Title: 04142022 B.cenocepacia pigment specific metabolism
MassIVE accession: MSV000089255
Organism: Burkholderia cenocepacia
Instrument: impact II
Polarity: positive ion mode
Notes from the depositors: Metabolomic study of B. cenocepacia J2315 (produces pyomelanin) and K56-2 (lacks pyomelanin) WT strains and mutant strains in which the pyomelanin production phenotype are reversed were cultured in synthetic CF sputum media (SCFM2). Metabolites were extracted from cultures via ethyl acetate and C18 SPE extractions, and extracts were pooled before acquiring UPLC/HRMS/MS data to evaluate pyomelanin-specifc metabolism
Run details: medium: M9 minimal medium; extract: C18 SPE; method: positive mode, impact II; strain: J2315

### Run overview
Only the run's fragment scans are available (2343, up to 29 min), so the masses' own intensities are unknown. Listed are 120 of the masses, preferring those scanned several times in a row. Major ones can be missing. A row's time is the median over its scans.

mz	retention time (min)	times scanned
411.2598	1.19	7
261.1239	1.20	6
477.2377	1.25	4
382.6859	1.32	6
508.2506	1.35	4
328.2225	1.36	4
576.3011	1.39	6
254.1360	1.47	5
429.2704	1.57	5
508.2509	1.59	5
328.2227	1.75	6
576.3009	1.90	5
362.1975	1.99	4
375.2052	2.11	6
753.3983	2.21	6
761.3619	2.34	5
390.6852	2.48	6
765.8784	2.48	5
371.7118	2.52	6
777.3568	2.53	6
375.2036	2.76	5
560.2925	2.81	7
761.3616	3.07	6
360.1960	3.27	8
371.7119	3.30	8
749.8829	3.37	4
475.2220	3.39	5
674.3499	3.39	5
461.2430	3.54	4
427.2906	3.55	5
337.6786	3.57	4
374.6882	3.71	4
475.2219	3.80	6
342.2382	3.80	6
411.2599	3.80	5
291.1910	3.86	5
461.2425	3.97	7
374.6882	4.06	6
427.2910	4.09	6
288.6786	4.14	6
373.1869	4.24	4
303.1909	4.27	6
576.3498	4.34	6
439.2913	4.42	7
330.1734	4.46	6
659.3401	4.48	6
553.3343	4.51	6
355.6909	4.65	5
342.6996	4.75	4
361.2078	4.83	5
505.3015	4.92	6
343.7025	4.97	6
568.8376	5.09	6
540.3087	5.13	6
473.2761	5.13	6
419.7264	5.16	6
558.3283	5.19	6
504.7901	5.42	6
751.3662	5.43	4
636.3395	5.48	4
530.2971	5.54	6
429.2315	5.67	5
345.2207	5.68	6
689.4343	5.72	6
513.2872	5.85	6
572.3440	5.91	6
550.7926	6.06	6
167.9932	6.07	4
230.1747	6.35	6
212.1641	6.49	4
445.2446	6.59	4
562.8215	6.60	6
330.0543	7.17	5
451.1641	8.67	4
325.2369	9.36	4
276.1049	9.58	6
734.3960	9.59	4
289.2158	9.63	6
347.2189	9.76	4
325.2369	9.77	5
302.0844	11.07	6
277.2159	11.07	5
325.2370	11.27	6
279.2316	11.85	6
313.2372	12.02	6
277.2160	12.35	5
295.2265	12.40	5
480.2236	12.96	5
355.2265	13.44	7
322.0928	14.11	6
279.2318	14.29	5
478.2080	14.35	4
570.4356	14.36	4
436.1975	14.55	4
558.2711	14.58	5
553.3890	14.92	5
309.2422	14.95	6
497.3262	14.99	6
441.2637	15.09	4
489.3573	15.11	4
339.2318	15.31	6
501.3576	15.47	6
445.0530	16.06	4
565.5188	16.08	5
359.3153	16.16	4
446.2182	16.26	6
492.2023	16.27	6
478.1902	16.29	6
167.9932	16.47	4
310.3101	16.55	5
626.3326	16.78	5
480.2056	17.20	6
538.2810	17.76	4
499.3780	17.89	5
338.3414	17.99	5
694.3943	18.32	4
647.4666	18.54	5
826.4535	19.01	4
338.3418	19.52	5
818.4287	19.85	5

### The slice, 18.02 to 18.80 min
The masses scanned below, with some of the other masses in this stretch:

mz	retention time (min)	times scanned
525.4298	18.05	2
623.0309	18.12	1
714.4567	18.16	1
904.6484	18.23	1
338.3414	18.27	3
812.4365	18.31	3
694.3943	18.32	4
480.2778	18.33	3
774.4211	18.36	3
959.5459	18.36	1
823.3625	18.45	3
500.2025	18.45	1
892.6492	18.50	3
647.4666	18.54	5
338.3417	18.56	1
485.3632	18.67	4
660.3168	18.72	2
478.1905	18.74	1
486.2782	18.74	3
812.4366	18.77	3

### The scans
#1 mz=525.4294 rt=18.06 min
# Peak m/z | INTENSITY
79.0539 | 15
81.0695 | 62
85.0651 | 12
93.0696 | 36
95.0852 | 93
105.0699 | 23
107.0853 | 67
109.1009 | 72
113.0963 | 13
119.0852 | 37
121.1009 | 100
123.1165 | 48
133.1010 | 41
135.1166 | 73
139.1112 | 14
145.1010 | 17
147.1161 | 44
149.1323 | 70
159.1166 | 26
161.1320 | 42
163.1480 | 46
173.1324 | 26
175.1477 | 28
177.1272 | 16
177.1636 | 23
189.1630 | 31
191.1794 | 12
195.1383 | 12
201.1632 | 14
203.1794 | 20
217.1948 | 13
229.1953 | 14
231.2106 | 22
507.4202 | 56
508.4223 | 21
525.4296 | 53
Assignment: Tentative composition C35H57O3+. Estimated probability 0.74.
Fragment ions:
  m/z 525.4296 C35H57O3+ precursor
  m/z 507.4202 C35H55O2+ loss of H2O
  m/z 231.2106 C17H27+
  m/z 229.1953 C17H25+
  m/z 217.1948 C16H25+
  m/z 203.1794 C15H23+
  m/z 201.1632 C15H21+
  m/z 195.1383 C12H19O2+
  m/z 191.1794 C14H23+
  m/z 189.1630 C14H21+
  m/z 177.1636 C13H21+
  m/z 177.1272 C12H17O+
  m/z 175.1477 C13H19+
  m/z 173.1324 C13H17+
  m/z 163.1480 C12H19+
  m/z 161.1320 C12H17+
  m/z 159.1166 C12H15+
  m/z 149.1323 C11H17+
  m/z 147.1161 C11H15+
  m/z 145.1010 C11H13+
  m/z 139.1112 C9H15O+
  m/z 135.1166 C10H15+
  m/z 133.1010 C10H13+
  m/z 123.1165 C9H15+
  m/z 121.1009 C9H13+
  m/z 119.0852 C9H11+
  m/z 113.0963 C7H13O+
  m/z 109.1009 C8H13+
  m/z 107.0853 C8H11+
  m/z 105.0699 C8H9+
  m/z 95.0852 C7H11+
  m/z 93.0696 C7H9+
  m/z 85.0651 C5H9O+
  m/z 81.0695 C6H9+
  m/z 79.0539 C6H7+

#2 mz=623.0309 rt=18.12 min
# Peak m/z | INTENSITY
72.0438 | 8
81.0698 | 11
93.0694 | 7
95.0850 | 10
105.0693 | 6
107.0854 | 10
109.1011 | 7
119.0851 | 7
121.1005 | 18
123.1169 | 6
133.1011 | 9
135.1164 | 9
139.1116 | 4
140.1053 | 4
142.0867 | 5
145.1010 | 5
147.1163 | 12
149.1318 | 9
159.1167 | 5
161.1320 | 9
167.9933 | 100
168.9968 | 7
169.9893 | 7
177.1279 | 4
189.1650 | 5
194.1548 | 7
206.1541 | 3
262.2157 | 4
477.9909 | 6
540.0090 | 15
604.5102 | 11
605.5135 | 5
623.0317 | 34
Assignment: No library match. No formula scored well. By mass alone: 161.1320 C12H17+, 159.1167 C12H15+, 149.1318 C11H17+, 147.1163 C11H15+, 135.1164 C10H15+, 133.1011 C10H13+, 123.1169 C9H15+, 121.1005 C9H13+, 119.0851 C9H11+, 109.1011 C8H13+, 107.0854 C8H11+, 105.0693 C8H9+, 95.0850 C7H11+, 93.0694 C7H9+, 81.0698 C6H9+, 72.0438 C3H6NO+.

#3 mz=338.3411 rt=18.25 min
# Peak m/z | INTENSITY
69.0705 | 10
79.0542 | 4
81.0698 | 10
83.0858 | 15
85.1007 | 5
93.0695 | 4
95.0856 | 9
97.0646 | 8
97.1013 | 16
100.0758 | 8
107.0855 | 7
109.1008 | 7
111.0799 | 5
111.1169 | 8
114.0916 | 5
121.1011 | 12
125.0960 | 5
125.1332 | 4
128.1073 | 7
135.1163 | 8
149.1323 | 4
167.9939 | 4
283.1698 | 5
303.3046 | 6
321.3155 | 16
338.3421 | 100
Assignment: C22H44NO+; most likely C22H43NO as [M+H]+. No structure assigned. Estimated probability 0.94. Class: Fatty Acyls.
Fragment ions:
  m/z 338.3421 C22H44NO+ precursor
  m/z 321.3155 C22H41O+ loss of NH3
  m/z 303.3046 C22H39+ loss of H2O + NH3
  m/z 149.1323 C11H17+
  m/z 135.1163 C10H15+
  m/z 128.1073 C7H14NO+
  m/z 125.1332 C9H17+
  m/z 125.0960 C8H13O+
  m/z 121.1011 C9H13+
  m/z 114.0916 C6H12NO+
  m/z 111.1169 C8H15+
  m/z 111.0799 C7H11O+
  m/z 109.1008 C8H13+
  m/z 107.0855 C8H11+
  m/z 100.0758 C5H10NO+
  m/z 97.1013 C7H13+
  m/z 97.0646 C6H9O+
  m/z 95.0856 C7H11+
  m/z 93.0695 C7H9+
  m/z 85.1007 C6H13+
  m/z 83.0858 C6H11+
  m/z 81.0698 C6H9+
  m/z 79.0542 C6H7+
  m/z 69.0705 C5H9+

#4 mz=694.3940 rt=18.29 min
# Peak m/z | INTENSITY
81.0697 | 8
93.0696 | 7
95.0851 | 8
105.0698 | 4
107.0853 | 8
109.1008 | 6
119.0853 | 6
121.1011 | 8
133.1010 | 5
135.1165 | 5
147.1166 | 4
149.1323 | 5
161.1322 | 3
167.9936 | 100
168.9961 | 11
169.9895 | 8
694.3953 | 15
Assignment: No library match. No formula scored well. By mass alone: 135.1165 C10H15+, 133.1010 C10H13+, 121.1011 C9H13+, 119.0853 C9H11+, 109.1008 C8H13+, 107.0853 C8H11+, 95.0851 C7H11+, 93.0696 C7H9+, 81.0697 C6H9+.

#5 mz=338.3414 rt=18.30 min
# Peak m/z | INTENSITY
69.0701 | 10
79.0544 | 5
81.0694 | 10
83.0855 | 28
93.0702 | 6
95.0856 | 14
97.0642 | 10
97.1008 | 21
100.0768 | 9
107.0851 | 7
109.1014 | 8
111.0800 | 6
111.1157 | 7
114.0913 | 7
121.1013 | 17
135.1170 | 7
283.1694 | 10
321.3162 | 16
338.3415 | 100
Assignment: C22H44NO+; most likely C22H43NO as [M+H]+. No structure assigned. Estimated probability 0.93.
Fragment ions:
  m/z 338.3415 C22H44NO+ precursor
  m/z 135.1170 C10H15+
  m/z 121.1013 C9H13+
  m/z 114.0913 C6H12NO+
  m/z 111.1157 C8H15+
  m/z 111.0800 C7H11O+
  m/z 109.1014 C8H13+
  m/z 107.0851 C8H11+
  m/z 97.1008 C7H13+
  m/z 97.0642 C6H9O+
  m/z 95.0856 C7H11+
  m/z 93.0702 C7H9+
  m/z 83.0855 C6H11+
  m/z 81.0694 C6H9+
  m/z 79.0544 C6H7+
  m/z 69.0701 C5H9+

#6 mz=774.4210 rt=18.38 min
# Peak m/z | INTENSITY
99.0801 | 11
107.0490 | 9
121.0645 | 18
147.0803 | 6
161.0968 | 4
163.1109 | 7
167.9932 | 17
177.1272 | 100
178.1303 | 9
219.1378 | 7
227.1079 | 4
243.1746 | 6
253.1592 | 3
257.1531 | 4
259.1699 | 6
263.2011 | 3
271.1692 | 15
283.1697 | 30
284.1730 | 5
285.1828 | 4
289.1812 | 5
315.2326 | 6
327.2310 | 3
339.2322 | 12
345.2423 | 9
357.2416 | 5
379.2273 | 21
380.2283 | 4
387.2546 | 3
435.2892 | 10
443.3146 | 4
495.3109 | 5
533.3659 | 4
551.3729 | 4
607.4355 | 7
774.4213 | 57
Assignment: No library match. No formula scored well. By mass alone: 121.0645 C8H9O+, 107.0490 C7H7O+, 99.0801 C6H11O+.

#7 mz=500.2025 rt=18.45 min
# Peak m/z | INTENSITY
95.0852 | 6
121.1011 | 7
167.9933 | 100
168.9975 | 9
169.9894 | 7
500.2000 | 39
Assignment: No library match. No formula scored well. By mass alone: 121.1011 C9H13+, 95.0852 C7H11+.

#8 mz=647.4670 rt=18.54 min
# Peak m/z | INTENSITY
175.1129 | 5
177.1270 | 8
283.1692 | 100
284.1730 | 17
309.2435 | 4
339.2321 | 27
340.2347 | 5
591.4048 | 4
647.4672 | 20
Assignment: Tentative composition C42H63O5+. Estimated probability 0.67.
Fragment ions:
  m/z 647.4672 C42H63O5+ precursor
  m/z 591.4048 C38H55O5+ loss of C4H8
  m/z 339.2321 C23H31O2+
  m/z 283.1692 C19H23O2+
  m/z 177.1270 C12H17O+

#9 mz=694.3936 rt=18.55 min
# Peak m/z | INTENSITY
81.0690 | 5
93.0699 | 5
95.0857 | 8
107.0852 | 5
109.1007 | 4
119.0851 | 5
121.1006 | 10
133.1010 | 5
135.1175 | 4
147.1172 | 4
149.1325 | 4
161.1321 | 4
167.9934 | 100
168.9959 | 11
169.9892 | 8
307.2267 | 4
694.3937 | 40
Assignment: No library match. No formula scored well. By mass alone: 133.1010 C10H13+, 121.1006 C9H13+, 107.0852 C8H11+, 95.0857 C7H11+.

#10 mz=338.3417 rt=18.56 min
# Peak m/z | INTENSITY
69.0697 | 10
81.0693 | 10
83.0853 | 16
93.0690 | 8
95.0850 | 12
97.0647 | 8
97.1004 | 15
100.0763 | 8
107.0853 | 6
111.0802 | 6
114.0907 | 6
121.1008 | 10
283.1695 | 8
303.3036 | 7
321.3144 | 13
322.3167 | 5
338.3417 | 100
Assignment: C22H44NO+; most likely C22H43NO as [M+H]+. No structure assigned. Estimated probability 0.91. Class: Fatty Acyls.
Fragment ions:
  m/z 338.3417 C22H44NO+ precursor
  m/z 321.3144 C22H41O+ loss of NH3
  m/z 303.3036 C22H39+ loss of H2O + NH3
  m/z 121.1008 C9H13+
  m/z 114.0907 C6H12NO+
  m/z 111.0802 C7H11O+
  m/z 107.0853 C8H11+
  m/z 100.0763 C5H10NO+
  m/z 97.1004 C7H13+
  m/z 97.0647 C6H9O+
  m/z 95.0850 C7H11+
  m/z 93.0690 C7H9+
  m/z 83.0853 C6H11+
  m/z 81.0693 C6H9+
  m/z 69.0697 C5H9+

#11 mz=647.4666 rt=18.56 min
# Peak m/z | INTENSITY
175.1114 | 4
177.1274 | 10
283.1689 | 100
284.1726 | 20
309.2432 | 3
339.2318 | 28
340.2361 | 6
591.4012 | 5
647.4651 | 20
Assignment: Tentative composition C42H63O5+. Estimated probability 0.67.
Fragment ions:
  m/z 647.4651 C42H63O5+ precursor
  m/z 591.4012 C38H55O5+ loss of C4H8
  m/z 339.2318 C23H31O2+
  m/z 283.1689 C19H23O2+
  m/z 177.1274 C12H17O+

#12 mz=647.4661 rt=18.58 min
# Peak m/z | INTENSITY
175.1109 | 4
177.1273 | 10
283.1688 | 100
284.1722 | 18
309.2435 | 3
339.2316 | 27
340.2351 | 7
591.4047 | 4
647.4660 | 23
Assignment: Tentative composition C42H63O5+. Estimated probability 0.67.
Fragment ions:
  m/z 647.4660 C42H63O5+ precursor
  m/z 339.2316 C23H31O2+
  m/z 283.1688 C19H23O2+
  m/z 177.1273 C12H17O+
  m/z 175.1109 C12H15O+

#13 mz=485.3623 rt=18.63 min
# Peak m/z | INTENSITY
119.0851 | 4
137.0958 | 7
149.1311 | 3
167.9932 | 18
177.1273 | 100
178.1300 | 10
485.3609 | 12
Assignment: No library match. Tentative formulas, best first: C31H49O4+ 0.56. If right, neutral C31H48O4, [M+H]+. Assuming C31H49O4+: assigned ions: 177.1273 C12H17O+, 137.0958 C9H13O+, 119.0851 C9H11+.

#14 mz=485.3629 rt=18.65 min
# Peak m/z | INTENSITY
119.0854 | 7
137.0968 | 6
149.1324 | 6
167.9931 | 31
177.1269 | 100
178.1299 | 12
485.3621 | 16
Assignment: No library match. No formula scored well. By mass alone: 149.1324 C11H17+, 119.0854 C9H11+.

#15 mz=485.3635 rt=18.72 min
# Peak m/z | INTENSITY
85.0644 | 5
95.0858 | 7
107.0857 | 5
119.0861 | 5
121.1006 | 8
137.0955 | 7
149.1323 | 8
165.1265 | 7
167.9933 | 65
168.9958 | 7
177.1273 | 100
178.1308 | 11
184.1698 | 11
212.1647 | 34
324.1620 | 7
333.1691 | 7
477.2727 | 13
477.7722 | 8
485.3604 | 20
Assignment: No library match. No formula scored well. By mass alone: 149.1323 C11H17+, 137.0955 C9H13O+, 121.1006 C9H13+, 95.0858 C7H11+, 85.0644 C5H9O+.

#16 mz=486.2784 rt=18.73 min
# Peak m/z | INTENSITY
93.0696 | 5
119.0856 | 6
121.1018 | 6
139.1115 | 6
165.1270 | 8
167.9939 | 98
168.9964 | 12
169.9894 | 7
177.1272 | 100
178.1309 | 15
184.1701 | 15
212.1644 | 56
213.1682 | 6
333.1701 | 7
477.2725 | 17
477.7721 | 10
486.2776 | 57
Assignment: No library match. No formula scored well. By mass alone: 165.1270 C11H17O+, 139.1115 C9H15O+, 119.0856 C9H11+.

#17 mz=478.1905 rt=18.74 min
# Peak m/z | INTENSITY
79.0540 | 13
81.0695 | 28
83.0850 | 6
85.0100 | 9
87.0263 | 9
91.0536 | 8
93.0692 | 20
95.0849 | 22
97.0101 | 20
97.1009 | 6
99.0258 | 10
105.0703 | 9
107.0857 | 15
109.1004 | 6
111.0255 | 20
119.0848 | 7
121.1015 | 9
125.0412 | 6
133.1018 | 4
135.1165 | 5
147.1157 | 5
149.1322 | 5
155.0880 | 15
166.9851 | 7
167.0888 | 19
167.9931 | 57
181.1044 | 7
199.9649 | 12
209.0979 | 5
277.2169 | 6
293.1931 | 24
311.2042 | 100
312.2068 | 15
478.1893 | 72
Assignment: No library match. No formula scored well. By mass alone: 135.1165 C10H15+, 121.1015 C9H13+, 119.0848 C9H11+, 109.1004 C8H13+, 107.0857 C8H11+, 105.0703 C8H9+, 97.1009 C7H13+, 95.0849 C7H11+, 93.0692 C7H9+, 91.0536 C7H7+, 83.0850 C6H11+, 81.0695 C6H9+, 79.0540 C6H7+.

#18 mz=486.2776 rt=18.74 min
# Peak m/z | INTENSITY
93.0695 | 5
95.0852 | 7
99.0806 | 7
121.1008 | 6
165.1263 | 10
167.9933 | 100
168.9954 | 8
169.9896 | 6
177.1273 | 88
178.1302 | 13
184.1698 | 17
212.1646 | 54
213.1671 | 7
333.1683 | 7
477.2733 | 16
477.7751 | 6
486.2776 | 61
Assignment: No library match. No formula scored well. By mass alone: 121.1008 C9H13+, 99.0806 C6H11O+, 95.0852 C7H11+.

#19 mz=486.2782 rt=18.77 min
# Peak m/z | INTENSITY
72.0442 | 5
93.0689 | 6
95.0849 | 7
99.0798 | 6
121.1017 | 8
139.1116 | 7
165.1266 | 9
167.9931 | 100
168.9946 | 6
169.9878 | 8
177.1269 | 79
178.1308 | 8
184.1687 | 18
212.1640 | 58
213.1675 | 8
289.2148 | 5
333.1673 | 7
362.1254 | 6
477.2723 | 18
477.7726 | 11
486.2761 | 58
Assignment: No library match. No formula scored well. By mass alone: 139.1116 C9H15O+, 95.0849 C7H11+, 72.0442 C3H6NO+.

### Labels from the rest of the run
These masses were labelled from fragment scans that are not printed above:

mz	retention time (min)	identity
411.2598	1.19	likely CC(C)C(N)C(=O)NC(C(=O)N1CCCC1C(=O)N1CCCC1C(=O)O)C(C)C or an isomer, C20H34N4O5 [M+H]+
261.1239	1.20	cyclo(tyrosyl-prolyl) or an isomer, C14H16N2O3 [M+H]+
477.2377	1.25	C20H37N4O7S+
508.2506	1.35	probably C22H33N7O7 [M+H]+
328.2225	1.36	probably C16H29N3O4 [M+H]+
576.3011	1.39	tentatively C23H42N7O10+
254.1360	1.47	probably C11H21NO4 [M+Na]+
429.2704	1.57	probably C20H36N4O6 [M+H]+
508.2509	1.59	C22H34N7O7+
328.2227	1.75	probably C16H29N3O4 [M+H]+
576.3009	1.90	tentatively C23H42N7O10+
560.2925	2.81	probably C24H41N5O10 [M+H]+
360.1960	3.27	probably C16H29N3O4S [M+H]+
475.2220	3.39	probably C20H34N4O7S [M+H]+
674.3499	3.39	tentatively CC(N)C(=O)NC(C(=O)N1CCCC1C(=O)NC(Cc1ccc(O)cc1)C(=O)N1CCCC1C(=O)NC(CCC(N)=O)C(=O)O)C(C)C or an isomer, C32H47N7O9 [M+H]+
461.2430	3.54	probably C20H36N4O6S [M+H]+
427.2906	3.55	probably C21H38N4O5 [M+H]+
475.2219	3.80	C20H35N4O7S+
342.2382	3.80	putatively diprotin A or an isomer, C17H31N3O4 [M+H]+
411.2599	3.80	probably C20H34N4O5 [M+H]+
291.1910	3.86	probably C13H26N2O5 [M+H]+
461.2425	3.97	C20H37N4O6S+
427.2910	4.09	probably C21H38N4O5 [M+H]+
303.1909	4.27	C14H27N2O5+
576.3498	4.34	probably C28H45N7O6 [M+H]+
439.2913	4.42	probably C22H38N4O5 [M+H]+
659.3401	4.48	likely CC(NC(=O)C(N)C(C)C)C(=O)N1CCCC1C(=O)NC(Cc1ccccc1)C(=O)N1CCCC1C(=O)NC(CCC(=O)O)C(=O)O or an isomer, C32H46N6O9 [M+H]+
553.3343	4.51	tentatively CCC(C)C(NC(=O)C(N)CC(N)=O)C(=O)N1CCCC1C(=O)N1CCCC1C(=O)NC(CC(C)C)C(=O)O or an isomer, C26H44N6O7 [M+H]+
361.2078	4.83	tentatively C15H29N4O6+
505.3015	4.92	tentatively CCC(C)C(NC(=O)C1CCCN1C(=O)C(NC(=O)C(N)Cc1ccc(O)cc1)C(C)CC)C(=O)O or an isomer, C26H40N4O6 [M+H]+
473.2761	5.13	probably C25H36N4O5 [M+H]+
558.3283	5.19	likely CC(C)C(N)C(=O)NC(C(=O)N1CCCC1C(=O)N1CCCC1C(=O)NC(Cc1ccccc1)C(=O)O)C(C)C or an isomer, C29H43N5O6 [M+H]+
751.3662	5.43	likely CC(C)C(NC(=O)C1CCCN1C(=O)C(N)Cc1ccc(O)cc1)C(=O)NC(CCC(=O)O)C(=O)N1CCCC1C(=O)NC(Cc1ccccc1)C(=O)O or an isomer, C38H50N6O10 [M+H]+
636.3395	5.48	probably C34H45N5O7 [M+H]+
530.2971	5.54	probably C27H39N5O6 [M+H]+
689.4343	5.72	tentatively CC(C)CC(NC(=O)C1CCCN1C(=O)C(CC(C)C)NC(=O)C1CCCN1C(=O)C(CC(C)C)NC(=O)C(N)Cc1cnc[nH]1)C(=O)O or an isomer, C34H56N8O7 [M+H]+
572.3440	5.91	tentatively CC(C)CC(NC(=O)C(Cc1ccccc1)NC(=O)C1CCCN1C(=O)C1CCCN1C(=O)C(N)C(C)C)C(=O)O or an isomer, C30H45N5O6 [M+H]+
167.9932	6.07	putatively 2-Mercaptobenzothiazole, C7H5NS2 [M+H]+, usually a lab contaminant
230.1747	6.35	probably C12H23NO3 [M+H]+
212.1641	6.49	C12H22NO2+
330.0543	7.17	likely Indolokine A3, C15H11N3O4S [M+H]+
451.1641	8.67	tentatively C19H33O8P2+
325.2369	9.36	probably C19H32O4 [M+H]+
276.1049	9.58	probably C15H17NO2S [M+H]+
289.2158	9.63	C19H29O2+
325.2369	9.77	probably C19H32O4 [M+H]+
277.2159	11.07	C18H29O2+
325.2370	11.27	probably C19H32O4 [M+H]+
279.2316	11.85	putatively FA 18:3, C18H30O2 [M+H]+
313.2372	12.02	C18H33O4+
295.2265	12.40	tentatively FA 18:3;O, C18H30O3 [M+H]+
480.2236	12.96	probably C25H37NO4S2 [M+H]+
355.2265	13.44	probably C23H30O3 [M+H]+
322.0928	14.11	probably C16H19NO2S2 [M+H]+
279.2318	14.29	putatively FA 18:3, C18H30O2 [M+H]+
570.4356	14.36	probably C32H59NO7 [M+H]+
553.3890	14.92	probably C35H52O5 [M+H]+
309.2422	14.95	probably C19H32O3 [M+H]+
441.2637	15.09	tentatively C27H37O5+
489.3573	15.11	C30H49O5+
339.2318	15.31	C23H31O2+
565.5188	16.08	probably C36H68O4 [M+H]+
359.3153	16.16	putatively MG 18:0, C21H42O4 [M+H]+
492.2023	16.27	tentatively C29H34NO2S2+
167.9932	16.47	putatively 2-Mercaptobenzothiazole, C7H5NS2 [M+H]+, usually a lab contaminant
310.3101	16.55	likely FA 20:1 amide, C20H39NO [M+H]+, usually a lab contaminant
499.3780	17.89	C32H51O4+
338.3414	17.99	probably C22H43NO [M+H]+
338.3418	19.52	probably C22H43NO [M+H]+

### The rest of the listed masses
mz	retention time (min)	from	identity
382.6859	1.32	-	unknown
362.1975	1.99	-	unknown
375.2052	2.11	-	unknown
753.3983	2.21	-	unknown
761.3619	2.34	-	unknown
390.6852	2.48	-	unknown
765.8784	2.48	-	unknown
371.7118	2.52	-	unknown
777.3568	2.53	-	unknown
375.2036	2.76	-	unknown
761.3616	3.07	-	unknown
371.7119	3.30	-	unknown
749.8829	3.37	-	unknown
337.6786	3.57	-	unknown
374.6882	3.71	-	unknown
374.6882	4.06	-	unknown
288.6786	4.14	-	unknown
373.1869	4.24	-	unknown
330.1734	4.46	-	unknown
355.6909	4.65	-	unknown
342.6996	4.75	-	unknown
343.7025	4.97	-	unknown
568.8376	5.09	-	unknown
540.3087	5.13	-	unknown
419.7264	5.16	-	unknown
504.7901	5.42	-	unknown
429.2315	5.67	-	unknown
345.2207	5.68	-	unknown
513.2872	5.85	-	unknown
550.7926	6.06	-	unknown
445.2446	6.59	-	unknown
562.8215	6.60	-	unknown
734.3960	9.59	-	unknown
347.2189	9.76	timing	probably [M+Na]+ of the molecule that gives 325.2369 (C19H32O4)
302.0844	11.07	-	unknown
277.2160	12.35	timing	probably [M+H-H2O]+ of the molecule that gives 295.2265 (tentatively FA 18:3;O)
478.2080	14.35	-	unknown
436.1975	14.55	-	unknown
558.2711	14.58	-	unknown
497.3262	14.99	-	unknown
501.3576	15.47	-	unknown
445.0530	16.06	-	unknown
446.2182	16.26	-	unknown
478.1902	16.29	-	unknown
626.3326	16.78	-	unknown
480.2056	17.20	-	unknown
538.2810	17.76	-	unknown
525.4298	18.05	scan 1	tentatively C35H57O3+
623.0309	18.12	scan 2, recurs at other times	unknown (perhaps background, or a peak's tail)
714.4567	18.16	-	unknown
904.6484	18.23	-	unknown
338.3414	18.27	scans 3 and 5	probably C22H43NO [M+H]+
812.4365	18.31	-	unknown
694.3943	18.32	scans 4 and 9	unknown
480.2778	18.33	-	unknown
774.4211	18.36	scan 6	unknown
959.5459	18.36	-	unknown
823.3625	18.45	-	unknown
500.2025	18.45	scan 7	unknown
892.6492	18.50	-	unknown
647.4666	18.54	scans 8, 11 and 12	tentatively C42H63O5+
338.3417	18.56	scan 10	probably C22H43NO [M+H]+
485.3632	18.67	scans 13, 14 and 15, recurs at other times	unknown (perhaps background, or a peak's tail)
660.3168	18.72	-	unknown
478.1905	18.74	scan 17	unknown
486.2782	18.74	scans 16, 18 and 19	unknown
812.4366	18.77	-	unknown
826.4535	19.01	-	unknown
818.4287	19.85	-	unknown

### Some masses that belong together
- At 9.77 min, 2 masses probably come from one molecule, C19H32O4: 325.2369 [M+H]+ and 347.2189 [M+Na]+.
- At 12.40 min, 2 masses probably come from one molecule, tentatively FA 18:3;O (C18H30O3): 295.2265 [M+H]+ and 277.2160 [M+H-H2O]+.